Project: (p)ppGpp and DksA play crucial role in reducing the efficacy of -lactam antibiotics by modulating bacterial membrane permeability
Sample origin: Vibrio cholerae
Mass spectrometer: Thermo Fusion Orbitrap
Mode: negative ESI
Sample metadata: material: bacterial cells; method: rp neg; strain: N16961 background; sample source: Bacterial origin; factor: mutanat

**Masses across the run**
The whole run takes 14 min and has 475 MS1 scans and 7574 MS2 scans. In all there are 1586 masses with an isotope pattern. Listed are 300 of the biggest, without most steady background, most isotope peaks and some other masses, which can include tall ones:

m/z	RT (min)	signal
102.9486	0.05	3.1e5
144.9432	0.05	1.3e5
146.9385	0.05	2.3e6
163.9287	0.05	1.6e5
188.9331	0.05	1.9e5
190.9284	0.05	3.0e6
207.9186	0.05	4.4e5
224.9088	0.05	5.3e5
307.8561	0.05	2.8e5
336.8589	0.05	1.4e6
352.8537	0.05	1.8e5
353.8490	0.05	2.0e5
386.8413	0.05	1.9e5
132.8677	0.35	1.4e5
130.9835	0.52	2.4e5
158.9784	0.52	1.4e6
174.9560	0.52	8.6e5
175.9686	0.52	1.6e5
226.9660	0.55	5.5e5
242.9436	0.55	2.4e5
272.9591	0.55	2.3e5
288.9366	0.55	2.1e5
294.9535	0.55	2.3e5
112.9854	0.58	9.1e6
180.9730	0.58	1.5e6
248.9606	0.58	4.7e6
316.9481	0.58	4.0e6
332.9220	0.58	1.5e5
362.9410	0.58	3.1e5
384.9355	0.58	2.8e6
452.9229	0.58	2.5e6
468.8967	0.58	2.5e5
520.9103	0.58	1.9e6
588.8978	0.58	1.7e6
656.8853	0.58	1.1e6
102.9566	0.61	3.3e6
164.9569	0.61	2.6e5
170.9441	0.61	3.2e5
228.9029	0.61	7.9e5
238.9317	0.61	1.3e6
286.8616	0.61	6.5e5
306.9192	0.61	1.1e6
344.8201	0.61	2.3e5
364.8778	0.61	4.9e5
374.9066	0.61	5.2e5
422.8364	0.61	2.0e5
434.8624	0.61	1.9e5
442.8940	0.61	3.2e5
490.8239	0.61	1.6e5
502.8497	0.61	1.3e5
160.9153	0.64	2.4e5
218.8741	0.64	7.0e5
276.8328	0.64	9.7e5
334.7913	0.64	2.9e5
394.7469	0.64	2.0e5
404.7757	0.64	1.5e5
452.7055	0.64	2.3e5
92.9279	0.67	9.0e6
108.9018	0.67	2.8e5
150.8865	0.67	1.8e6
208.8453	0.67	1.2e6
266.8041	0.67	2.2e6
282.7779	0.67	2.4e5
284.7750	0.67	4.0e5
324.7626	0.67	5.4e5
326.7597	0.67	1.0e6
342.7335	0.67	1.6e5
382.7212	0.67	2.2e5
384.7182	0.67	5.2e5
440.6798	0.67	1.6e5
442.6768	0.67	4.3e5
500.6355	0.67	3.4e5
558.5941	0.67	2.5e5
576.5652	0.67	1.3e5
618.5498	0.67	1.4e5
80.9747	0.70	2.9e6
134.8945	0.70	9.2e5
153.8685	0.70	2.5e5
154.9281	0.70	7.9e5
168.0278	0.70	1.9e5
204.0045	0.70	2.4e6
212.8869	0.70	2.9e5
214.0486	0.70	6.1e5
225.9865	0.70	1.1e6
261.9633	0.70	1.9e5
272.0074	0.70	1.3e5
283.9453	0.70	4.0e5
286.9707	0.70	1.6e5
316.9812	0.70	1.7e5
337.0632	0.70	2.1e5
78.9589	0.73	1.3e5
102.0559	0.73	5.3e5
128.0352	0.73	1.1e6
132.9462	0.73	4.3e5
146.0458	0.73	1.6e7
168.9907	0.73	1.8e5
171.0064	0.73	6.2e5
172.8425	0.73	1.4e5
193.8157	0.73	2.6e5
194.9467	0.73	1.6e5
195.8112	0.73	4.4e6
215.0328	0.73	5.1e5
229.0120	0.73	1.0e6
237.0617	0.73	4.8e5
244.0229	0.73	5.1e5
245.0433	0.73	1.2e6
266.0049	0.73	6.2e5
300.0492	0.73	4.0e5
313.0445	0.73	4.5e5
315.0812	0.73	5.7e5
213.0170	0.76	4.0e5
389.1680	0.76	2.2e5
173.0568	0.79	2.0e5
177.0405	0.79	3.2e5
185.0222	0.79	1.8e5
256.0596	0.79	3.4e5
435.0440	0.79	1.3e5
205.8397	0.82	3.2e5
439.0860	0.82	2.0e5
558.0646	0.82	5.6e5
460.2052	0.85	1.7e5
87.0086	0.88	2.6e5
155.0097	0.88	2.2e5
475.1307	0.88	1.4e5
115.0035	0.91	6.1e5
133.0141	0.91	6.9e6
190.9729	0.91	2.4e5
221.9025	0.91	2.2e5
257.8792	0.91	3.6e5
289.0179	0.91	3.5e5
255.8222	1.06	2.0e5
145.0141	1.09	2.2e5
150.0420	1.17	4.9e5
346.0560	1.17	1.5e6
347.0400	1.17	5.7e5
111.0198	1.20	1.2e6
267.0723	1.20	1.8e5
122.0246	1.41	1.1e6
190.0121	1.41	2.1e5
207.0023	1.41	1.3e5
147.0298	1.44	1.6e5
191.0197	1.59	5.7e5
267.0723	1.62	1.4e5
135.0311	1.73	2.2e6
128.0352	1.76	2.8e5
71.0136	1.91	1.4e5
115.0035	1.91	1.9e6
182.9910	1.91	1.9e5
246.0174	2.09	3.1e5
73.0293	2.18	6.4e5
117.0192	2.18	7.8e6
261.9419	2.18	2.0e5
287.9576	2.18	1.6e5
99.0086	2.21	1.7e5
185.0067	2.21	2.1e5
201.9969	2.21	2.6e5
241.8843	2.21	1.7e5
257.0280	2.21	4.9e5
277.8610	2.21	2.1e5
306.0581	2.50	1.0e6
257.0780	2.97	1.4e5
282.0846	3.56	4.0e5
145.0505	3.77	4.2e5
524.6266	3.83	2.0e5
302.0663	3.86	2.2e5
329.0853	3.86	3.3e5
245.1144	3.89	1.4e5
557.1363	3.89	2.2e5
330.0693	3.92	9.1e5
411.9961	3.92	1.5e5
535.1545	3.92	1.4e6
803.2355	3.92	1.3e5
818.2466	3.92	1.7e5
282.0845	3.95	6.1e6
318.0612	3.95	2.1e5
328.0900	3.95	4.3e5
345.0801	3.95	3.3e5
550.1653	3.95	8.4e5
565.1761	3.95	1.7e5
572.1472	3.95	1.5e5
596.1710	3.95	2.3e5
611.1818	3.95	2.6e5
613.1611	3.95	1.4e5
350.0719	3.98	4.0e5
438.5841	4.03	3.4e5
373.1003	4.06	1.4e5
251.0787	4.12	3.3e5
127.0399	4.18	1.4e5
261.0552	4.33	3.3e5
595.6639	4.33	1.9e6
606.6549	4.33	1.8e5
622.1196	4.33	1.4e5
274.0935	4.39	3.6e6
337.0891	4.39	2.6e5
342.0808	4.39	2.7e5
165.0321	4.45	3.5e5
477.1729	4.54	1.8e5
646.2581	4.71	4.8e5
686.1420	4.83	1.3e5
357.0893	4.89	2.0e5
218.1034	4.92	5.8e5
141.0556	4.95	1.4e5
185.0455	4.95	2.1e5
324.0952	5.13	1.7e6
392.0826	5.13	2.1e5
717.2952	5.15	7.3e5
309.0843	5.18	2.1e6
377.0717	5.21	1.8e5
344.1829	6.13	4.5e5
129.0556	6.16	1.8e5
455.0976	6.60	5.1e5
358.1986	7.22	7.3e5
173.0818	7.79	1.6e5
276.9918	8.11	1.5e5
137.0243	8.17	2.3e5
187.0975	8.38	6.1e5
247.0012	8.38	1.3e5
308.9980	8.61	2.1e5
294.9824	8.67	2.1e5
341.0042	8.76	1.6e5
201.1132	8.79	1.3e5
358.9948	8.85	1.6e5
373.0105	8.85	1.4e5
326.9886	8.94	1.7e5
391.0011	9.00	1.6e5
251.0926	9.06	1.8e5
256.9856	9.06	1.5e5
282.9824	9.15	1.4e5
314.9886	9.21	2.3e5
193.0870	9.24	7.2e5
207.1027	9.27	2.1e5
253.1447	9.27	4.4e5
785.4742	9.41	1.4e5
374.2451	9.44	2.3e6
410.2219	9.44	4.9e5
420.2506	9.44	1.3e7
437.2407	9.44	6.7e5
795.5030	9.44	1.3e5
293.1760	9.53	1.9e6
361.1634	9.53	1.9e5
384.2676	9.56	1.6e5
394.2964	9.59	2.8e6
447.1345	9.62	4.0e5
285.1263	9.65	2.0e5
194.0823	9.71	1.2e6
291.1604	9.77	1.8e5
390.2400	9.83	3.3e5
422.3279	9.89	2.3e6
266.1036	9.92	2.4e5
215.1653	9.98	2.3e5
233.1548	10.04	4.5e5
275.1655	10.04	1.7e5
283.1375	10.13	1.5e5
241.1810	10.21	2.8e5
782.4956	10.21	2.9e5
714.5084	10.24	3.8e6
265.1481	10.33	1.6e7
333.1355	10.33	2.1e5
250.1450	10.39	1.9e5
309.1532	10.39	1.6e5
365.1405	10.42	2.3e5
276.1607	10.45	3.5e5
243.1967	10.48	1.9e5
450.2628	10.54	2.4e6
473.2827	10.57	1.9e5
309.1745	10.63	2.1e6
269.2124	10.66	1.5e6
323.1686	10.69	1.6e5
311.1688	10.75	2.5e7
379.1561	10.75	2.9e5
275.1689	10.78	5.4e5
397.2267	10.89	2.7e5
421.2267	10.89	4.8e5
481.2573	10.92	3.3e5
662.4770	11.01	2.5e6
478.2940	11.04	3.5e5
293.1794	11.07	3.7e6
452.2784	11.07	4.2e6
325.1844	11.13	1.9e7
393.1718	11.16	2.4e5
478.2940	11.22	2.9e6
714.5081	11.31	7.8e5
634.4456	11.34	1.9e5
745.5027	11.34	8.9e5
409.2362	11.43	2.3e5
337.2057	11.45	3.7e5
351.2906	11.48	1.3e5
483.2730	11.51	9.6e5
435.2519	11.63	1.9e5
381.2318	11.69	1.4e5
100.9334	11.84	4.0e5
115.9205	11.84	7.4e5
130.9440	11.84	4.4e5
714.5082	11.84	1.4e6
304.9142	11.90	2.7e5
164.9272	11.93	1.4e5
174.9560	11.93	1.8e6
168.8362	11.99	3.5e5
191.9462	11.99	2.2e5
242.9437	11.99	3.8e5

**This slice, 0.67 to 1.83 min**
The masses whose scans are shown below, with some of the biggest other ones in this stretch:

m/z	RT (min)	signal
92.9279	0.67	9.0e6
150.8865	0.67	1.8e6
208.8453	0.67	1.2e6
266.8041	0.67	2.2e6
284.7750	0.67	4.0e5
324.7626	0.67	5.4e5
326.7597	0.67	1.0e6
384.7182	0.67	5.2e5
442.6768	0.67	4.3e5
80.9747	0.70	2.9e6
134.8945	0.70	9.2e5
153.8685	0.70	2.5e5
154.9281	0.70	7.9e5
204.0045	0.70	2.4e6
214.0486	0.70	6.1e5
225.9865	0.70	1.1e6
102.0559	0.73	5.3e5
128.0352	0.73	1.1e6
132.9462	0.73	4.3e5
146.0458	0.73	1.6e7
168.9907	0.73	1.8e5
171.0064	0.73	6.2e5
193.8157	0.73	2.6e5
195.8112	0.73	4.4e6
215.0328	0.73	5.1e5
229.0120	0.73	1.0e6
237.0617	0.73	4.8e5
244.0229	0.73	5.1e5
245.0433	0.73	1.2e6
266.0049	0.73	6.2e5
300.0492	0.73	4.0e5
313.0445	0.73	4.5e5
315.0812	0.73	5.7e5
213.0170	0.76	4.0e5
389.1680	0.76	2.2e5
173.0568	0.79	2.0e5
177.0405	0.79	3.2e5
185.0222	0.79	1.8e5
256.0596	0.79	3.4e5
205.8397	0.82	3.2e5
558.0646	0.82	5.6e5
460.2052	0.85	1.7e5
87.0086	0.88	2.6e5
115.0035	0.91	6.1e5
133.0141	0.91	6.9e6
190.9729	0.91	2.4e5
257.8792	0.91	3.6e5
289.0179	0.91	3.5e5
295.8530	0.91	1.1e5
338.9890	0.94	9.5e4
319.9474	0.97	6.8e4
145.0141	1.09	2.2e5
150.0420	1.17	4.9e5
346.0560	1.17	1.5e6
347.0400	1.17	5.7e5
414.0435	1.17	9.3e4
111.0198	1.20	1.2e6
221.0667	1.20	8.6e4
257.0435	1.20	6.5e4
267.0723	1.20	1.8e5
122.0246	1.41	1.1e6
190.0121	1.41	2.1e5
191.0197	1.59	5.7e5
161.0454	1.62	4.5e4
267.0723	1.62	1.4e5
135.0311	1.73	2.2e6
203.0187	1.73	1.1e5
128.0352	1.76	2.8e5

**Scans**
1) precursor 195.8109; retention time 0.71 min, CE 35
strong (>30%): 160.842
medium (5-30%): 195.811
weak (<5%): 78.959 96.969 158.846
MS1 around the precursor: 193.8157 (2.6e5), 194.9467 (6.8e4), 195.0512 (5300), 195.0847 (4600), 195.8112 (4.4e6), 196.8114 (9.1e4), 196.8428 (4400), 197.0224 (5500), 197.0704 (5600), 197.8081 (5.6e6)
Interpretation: Reads as inorganic or metal-containing ion.

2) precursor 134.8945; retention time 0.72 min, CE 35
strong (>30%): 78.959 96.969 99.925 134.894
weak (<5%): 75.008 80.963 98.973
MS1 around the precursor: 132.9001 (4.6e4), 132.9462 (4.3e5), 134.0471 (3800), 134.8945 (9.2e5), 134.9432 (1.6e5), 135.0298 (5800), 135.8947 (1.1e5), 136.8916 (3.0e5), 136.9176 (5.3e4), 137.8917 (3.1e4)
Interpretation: Reads as inorganic or metal-containing ion.

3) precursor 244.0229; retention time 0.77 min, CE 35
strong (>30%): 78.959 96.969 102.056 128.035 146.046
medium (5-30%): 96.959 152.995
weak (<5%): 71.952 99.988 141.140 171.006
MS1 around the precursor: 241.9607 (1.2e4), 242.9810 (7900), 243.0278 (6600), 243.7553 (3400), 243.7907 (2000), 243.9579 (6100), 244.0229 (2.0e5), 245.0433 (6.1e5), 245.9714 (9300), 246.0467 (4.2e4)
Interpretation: Best ion formula, uncertain: C5H11NO8P-. Likely class: Carboxylic acids and derivatives.
Peak assignments: 78.959: O3P- (C5H11NO5 lost) | 96.969: H2O4P- (C5H9NO4 lost) | 102.056: C4H8NO2- (CH3O6P lost) | 128.035: C5H6NO3- | 146.046: C5H8NO4- (H3PO4 lost) | 152.995: C3H6O5P- (C2H5NO3 lost)

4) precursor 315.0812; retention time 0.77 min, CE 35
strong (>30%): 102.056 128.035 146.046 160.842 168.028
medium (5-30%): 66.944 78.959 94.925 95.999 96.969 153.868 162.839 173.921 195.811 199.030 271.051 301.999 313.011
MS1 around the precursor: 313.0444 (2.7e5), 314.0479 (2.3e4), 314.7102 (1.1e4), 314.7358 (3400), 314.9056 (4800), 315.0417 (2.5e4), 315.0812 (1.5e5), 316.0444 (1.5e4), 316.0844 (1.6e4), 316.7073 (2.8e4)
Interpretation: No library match. No formula scored well.

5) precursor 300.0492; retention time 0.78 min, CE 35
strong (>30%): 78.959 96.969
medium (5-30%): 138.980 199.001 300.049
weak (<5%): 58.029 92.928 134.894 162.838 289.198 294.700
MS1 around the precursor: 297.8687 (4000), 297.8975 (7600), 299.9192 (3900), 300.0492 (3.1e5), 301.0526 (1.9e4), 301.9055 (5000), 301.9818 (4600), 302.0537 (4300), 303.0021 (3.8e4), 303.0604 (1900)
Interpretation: The ion is C8H15NO9P-. Likely class: Organooxygen compounds.
Peak assignments: 78.959: O3P- | 96.969: H2O4P- | 138.980: C2H4O5P- (C6H11NO4 lost) | 199.001: C4H8O7P- (C4H7NO2 lost) | 300.049: C8H15NO9P- (precursor)

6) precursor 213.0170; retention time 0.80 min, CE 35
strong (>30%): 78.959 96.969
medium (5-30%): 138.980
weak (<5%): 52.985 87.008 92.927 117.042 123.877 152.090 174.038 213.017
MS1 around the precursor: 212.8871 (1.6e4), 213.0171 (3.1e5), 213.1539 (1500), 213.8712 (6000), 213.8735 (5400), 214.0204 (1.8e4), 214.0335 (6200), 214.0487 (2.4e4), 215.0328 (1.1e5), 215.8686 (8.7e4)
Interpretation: The ion is C5H10O7P-.
Peak assignments: 78.959: O3P- (C5H10O4 lost) | 96.969: H2O4P- (C5H8O3 lost) | 138.980: C2H4O5P- (C3H6O2 lost) | 213.017: C5H10O7P- (precursor)

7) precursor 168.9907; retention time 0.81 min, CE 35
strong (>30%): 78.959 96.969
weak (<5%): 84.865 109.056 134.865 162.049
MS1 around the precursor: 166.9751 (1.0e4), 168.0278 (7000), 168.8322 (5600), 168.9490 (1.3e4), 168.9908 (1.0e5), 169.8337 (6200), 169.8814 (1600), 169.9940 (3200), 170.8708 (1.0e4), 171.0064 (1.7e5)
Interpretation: Likely formula C3H7O6P ([M-H]-, ion C3H6O6P-).
Peak assignments: 78.959: O3P- (C3H6O3 lost) | 96.969: H2O4P- (C3H4O2 lost)
Possible structures for C3H7O6P [M-H]- (probability): Glyceraldehyde 3-phosphate, O=CC(O)COP(=O)(O)O (37%) | other (63%)

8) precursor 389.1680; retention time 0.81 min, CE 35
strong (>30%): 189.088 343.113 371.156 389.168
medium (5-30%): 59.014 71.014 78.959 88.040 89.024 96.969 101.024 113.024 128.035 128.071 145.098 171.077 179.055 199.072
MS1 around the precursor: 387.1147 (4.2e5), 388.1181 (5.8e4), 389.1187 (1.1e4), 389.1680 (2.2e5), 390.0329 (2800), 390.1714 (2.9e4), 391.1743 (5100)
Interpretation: Likely formula C15H26N4O8 ([M-H]-, ion C15H25N4O8-).
Peak assignments: 59.014: C2H3O2- | 71.014: C3H3O2- | 88.040: C3H6NO2- | 89.024: C3H5O3- | 101.024: C4H5O3- | 113.024: C5H5O3- | 128.035: C5H6NO3- | 128.071: C6H10NO2- | 145.098: C6H13N2O2- | 171.077: C7H11N2O3- | 179.055: C6H11O6- | 189.088: C7H13N2O4- | 199.072: C8H11N2O4- (C7H14N2O4 lost) | 371.156: C15H23N4O7- (H2O lost) | 389.168: C15H25N4O8- (precursor)
Possible structures for C15H26N4O8 [M-H]- (probability): alanyl-gamma-glutamyl-meso-diaminopimelic acid, CC(N)C(=O)NC(CCC(=O)NC(CCCC(N)C(=O)O)C(=O)O)C(=O)O (45%) | CC(N)C(=O)NC(CCC(=O)O)C(=O)NC(CCCC(N)C(=O)O)C(=O)O (22%) | other (33%)

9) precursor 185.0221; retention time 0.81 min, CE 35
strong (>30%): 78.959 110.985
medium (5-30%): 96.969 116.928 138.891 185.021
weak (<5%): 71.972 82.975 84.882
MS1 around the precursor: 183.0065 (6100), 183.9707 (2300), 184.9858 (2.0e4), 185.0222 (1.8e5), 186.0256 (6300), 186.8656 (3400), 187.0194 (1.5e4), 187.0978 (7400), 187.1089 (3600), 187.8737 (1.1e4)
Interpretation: The ion is C4H10O6P-.
Peak assignments: 78.959: O3P- (C4H10O3 lost) | 96.969: H2O4P- (C4H8O2 lost) | 110.985: CH4O4P- (C3H6O2 lost) | 185.021: C4H10O6P- (precursor)

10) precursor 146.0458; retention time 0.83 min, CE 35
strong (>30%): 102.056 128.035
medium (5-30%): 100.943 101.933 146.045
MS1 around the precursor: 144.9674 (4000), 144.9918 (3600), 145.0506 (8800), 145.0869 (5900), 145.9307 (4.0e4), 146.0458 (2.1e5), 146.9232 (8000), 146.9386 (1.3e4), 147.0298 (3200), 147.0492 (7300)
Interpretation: C5H9NO4, seen as [M-H]-; assigned to glutamic acid, NC(CCC(=O)O)C(=O)O. Likely class: Carboxylic acids and derivatives.
Peak assignments: 102.056: C4H8NO2- (CO2 lost) | 128.035: C5H6NO3- (H2O lost) | 146.045: C5H8NO4- (precursor)
Possible structures for C5H9NO4 [M-H]- (probability): glutamic acid, NC(CCC(=O)O)C(=O)O (92%) | other (8%)

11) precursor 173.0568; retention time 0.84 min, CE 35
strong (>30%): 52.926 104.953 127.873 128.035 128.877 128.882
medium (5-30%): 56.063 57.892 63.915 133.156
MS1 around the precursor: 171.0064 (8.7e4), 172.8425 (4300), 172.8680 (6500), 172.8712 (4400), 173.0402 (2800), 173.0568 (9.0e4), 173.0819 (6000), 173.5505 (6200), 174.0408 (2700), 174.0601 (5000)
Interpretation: Best ion formula, uncertain: C6H9N2O4-. Much of the strong signal is not assigned to this ion.

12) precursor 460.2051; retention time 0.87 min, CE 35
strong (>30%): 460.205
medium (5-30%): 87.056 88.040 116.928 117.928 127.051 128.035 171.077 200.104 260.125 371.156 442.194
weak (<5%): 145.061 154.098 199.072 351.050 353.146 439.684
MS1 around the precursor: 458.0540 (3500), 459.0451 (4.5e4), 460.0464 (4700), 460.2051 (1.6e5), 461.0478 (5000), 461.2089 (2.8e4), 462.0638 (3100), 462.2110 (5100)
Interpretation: Likely formula C18H31N5O9 ([M-H]-, ion C18H30N5O9-).
Peak assignments: 87.056: C3H7N2O- | 88.040: C3H6NO2- | 127.051: C5H7N2O2- | 128.035: C5H6NO3- | 145.061: C5H9N2O3- | 154.098: C7H12N3O- | 171.077: C7H11N2O3- | 199.072: C8H11N2O4- | 200.104: C8H14N3O3- | 260.125: C10H18N3O5- | 353.146: C15H21N4O6- (C3H9NO3 lost) | 371.156: C15H23N4O7- (C3H7NO2 lost) | 442.194: C18H28N5O8- (H2O lost) | 460.205: C18H30N5O9- (precursor)
Possible structures for C18H31N5O9 [M-H]- (probability): Ala-gamma-Glu-meso-Dap-Ala, CC(N)C(=O)NC(CCC(=O)NC(CCCC(N)C(=O)O)C(=O)NC(C)C(=O)O)C(=O)O (34%) | other (66%)

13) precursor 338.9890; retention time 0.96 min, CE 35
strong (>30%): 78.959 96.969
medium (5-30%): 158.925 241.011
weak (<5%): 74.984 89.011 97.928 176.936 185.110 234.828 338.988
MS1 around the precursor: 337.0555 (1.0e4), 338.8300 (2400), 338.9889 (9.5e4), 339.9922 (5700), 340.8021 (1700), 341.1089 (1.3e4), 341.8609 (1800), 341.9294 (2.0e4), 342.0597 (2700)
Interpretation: Likely formula C6H14O12P2 ([M-H]-, ion C6H13O12P2-).
Peak assignments: 78.959: O3P- | 96.969: H2O4P- | 241.011: C6H10O8P- (H3PO4 lost) | 338.988: C6H13O12P2- (precursor)

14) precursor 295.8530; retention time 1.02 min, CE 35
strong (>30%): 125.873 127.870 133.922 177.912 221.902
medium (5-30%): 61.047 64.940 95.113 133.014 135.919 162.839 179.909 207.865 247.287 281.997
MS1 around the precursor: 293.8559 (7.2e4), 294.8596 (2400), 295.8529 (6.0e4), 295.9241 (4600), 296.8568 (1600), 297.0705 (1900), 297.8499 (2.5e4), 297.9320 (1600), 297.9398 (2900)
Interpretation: Reads as inorganic or metal-containing ion.

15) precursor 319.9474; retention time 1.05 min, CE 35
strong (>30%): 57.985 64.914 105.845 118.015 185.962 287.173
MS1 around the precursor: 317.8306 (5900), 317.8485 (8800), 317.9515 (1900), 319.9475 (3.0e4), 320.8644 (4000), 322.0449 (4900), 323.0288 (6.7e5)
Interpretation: Reads as inorganic or metal-containing ion.

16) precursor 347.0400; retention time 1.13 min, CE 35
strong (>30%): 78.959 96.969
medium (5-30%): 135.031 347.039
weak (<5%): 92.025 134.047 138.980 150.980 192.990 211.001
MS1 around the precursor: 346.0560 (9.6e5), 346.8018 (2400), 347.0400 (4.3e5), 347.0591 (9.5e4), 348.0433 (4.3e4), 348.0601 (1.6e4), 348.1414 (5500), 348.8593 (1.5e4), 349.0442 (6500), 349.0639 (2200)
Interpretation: Inosine-5'-monophosphate, C10H13N4O8P, [M-H]-, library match (level 2). SMILES O=P(O)(O)OCC1OC(n2cnc3c(=O)[nH]cnc32)C(O)C1O.
Peak assignments: 78.959: O3P- metaphosphate | 92.025: C4H2N3- | 96.969: H2O4P- dihydrogen phosphate | 135.031: C5H3N4O- (piece *n1cnc2c(=O)[nH]cnc21) | 138.980: C2H4O5P- | 150.980: C3H4O5P- (C7H8N4O3 lost) | 192.990: C5H6O6P- (C5H6N4O2 lost) | 211.001: C5H8O7P- (piece *C1OC(COP(=O)(O)O)C(O)C1O) | 347.039: C10H12N4O8P- (precursor)

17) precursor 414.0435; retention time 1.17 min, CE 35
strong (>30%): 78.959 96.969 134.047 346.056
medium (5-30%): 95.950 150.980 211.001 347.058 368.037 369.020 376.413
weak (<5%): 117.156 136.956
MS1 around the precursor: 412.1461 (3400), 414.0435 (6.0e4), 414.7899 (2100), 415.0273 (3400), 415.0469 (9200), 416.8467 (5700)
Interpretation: The ion is C11H14N5NaO9P-. Another ion of the same compound would help confirm this.
Peak assignments: 78.959: O3P- | 96.969: H2O4P- | 346.056: C10H13N5O7P- (CHNaO2 lost) | 368.037: C10H12N5NaO7P- (CH2O2 lost)

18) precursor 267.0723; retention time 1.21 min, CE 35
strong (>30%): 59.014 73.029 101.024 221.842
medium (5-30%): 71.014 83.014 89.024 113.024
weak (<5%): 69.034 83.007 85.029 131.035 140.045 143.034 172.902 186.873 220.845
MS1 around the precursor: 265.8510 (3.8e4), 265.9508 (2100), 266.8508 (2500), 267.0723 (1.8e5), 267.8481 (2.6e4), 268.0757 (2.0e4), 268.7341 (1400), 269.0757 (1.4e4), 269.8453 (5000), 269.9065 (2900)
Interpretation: The ion is C9H15O9-.
Peak assignments: 59.014: C2H3O2- | 71.014: C3H3O2- (C6H12O7 lost) | 73.029: C3H5O2- (C6H10O7 lost) | 83.014: C4H3O2- (C5H12O7 lost) | 89.024: C3H5O3- (C6H10O6 lost) | 101.024: C4H5O3- (C5H10O6 lost) | 113.024: C5H5O3- (C4H10O6 lost) | 143.034: C6H7O4- (C3H8O5 lost)

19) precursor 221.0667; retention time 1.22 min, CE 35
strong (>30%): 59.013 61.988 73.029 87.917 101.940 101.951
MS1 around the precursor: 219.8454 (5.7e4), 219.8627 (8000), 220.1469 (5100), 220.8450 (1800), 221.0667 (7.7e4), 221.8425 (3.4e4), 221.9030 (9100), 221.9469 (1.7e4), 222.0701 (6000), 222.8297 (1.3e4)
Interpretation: Elutes with scan 18, and together they fit one molecule, C8H14O7, as [M+HCOO]- there and [M-H]- here. So this ion is probably C8H13O7-.

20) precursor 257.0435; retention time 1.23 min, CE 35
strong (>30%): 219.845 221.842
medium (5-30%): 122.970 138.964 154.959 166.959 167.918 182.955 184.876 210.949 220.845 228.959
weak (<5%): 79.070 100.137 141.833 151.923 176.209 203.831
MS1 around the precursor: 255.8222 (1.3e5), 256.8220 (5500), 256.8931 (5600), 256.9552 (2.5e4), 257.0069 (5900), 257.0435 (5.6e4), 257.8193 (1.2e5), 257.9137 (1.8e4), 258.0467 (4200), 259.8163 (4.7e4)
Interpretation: Comes out with scan 18, and the two masses fit one molecule, C8H14O7, as [M+HCOO]- there and [M+Cl]- here. From this scan alone: Reads as inorganic or metal-containing ion.

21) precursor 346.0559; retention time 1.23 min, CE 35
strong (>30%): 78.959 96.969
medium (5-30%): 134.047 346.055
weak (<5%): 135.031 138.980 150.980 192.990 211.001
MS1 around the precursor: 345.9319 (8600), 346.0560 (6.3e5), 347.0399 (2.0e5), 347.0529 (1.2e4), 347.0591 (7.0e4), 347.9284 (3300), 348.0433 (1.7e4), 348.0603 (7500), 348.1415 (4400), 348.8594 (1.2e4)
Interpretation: [M-H]- of adenosine 5'-monophosphate (C10H14N5O7P); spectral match. Nc1ncnc2c1ncn2C1OC(COP(=O)(O)O)C(O)C1O The isomer 3'-AMP (Nc1ncnc2c1ncn2C1OC(CO)C(OP(=O)(O)O)C1O) fits about as well.
Peak assignments: 78.959: O3P- | 96.969: H2O4P- | 134.047: C5H4N5- | 138.980: C2H4O5P- | 150.980: C3H4O5P- (C7H9N5O2 lost) | 192.990: C5H6O6P- (C5H7N5O lost) | 211.001: C5H8O7P- (C5H5N5 lost) | 346.055: C10H13N5O7P- (precursor)

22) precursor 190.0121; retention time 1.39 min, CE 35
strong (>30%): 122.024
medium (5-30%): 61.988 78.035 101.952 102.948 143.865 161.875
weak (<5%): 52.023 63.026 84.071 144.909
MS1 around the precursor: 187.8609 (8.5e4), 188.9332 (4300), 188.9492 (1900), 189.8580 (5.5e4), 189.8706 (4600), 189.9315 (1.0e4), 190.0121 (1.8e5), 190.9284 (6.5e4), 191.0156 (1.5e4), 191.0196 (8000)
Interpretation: The ion is C7H5NNaO4-. Another ion of the same compound would help confirm this.
Peak assignments: 78.035: C5H4N- (C2HNaO4 lost) | 122.024: C6H4NO2- (CHNaO2 lost)

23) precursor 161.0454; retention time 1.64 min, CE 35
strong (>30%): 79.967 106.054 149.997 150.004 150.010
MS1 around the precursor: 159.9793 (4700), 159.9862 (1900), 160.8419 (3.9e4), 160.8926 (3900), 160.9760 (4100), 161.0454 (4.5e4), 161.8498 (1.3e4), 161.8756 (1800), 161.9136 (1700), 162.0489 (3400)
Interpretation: Best ion formula, uncertain: C6H9O5-. Another ion of the same compound would help confirm this. Much of the strong signal is not assigned to this ion. The spectrum may be mixed.

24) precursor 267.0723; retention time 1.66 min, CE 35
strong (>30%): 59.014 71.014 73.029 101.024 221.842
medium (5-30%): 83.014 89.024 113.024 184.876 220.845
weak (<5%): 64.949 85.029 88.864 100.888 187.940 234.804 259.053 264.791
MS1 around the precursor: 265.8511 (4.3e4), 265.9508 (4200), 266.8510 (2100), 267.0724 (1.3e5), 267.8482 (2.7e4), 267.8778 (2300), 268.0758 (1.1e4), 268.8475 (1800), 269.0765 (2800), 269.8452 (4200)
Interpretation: The ion is C9H15O9-.
Peak assignments: 59.014: C2H3O2- | 71.014: C3H3O2- (C6H12O7 lost) | 73.029: C3H5O2- (C6H10O7 lost) | 83.014: C4H3O2- (C5H12O7 lost) | 85.029: C4H5O2- (C5H10O7 lost) | 89.024: C3H5O3- (C6H10O6 lost) | 101.024: C4H5O3- (C5H10O6 lost) | 113.024: C5H5O3- (C4H10O6 lost)

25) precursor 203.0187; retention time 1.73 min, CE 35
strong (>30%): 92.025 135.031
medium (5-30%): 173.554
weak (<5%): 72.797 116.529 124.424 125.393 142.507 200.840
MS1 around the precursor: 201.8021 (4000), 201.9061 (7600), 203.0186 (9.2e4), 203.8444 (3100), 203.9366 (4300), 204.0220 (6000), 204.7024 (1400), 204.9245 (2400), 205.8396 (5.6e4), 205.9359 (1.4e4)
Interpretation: Likely formula C5H4N4O ([M-H+HCOONa]-, ion C6H4N4NaO3-). Another ion of the same compound would help confirm this.
Peak assignments: 92.025: C4H2N3- (C2H2NNaO3 lost) | 135.031: C5H3N4O- (CHNaO2 lost)

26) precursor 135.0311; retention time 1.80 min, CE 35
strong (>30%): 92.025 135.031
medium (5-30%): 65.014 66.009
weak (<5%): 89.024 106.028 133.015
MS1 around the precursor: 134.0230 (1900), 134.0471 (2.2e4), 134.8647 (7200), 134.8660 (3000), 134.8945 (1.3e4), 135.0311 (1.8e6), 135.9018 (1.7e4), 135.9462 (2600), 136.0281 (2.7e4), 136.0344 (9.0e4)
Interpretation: Elutes with scan 25, and together they fit one molecule, C5H4N4O, as [M-H+HCOONa]- there and [M-H]- here. So this ion is probably C5H3N4O-.
Peak assignments: 65.014: C3HN2- (C2H2N2O lost) | 92.025: C4H2N3- (HNCO lost) | 135.031: C5H3N4O- (precursor)

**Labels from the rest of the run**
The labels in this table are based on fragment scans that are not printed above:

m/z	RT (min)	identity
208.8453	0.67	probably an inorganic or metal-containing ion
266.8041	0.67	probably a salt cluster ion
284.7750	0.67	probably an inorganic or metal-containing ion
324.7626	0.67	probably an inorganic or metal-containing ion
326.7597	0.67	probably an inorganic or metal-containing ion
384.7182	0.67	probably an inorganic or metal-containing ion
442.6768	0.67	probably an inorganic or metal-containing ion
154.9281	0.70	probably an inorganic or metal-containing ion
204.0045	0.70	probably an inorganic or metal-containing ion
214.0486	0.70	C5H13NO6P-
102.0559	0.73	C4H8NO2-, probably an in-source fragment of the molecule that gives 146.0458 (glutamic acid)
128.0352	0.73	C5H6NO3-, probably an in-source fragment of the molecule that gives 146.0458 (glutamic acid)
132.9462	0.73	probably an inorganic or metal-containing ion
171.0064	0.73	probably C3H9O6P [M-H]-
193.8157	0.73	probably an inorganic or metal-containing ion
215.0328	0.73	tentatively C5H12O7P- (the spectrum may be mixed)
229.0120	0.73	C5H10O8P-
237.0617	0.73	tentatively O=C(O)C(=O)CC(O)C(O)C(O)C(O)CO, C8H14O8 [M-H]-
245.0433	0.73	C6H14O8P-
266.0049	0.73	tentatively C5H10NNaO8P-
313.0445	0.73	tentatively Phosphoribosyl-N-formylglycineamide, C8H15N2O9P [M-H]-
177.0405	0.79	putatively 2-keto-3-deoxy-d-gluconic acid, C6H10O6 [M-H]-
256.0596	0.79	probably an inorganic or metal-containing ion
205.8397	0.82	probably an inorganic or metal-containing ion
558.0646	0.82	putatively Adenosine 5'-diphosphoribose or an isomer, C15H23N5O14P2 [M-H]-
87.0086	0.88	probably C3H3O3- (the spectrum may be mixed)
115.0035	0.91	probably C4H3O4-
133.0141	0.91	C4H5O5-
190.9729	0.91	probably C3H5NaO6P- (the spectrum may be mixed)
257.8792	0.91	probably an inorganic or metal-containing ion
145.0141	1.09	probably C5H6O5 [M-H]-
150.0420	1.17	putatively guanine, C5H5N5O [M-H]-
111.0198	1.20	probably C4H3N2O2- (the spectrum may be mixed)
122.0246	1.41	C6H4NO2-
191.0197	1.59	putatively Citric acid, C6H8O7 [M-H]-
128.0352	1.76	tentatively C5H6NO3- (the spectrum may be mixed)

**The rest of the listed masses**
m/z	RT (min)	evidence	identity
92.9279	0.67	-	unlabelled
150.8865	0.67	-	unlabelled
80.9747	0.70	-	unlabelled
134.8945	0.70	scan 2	probably an inorganic or metal-containing ion
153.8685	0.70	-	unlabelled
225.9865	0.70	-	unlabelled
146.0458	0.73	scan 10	glutamic acid, C5H9NO4 [M-H]-
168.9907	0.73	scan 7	probably C3H7O6P [M-H]-
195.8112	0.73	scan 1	probably an inorganic or metal-containing ion
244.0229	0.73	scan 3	tentatively C5H11NO8P-
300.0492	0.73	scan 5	C8H15NO9P-
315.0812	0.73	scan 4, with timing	probably [2M+Na-2H]- of the molecule that gives 146.0458 (glutamic acid)
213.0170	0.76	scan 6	C5H10O7P-
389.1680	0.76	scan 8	probably C15H26N4O8 [M-H]-
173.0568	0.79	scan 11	tentatively C6H9N2O4- (the spectrum may be mixed)
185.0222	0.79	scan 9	C4H10O6P-
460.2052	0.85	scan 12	probably C18H31N5O9 [M-H]-
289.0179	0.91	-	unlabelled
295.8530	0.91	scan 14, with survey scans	probably an isotope peak of 293.8559
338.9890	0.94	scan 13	probably C6H14O12P2 [M-H]-
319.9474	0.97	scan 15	probably an inorganic or metal-containing ion
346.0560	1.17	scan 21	putatively adenosine 5'-monophosphate or an isomer, C10H14N5O7P [M-H]-
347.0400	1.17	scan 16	putatively Inosine-5'-monophosphate, C10H13N4O8P [M-H]-
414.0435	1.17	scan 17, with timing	probably [M-H+HCOONa]- of the molecule that gives 346.0560 (putatively adenosine 5'-monophosphate or an isomer)
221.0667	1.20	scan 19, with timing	probably [M-H]- of the molecule that gives 267.0723 (C8H14O7)
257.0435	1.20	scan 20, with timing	probably [M+Cl]- of the molecule that gives 267.0723 (C8H14O7)
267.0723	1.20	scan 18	C9H15O9-, which with 221.0667 and 257.0435 fits [M+HCOO]- of C8H14O7
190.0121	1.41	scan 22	probably C7H5NNaO4-
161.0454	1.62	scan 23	tentatively C6H9O5- (the spectrum may be mixed)
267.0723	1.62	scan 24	C9H15O9-
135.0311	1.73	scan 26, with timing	probably [M-H]- of the molecule that gives 203.0187 (C5H4N4O)
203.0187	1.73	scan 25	probably C5H4N4O [M-H+HCOONa]-

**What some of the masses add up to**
- At 0.73 min, 4 masses probably come from one molecule, glutamic acid (C5H9NO4): 146.0458 [M-H]-, 315.0812 [2M+Na-2H]-, 102.0559 fragment and 128.0352 fragment.
- At 1.17 min, 2 masses probably come from one molecule, putatively adenosine 5'-monophosphate or an isomer (C10H14N5O7P): 346.0560 [M-H]- and 414.0435 [M-H+HCOONa]-.
- At 1.20 min, 3 masses probably come from one molecule, C8H14O7: 267.0723 [M+HCOO]-, 221.0667 [M-H]- and 257.0435 [M+Cl]-.
- At 1.73 min, 2 masses probably come from one molecule, C5H4N4O: 203.0187 [M-H+HCOONa]- and 135.0311 [M-H]-.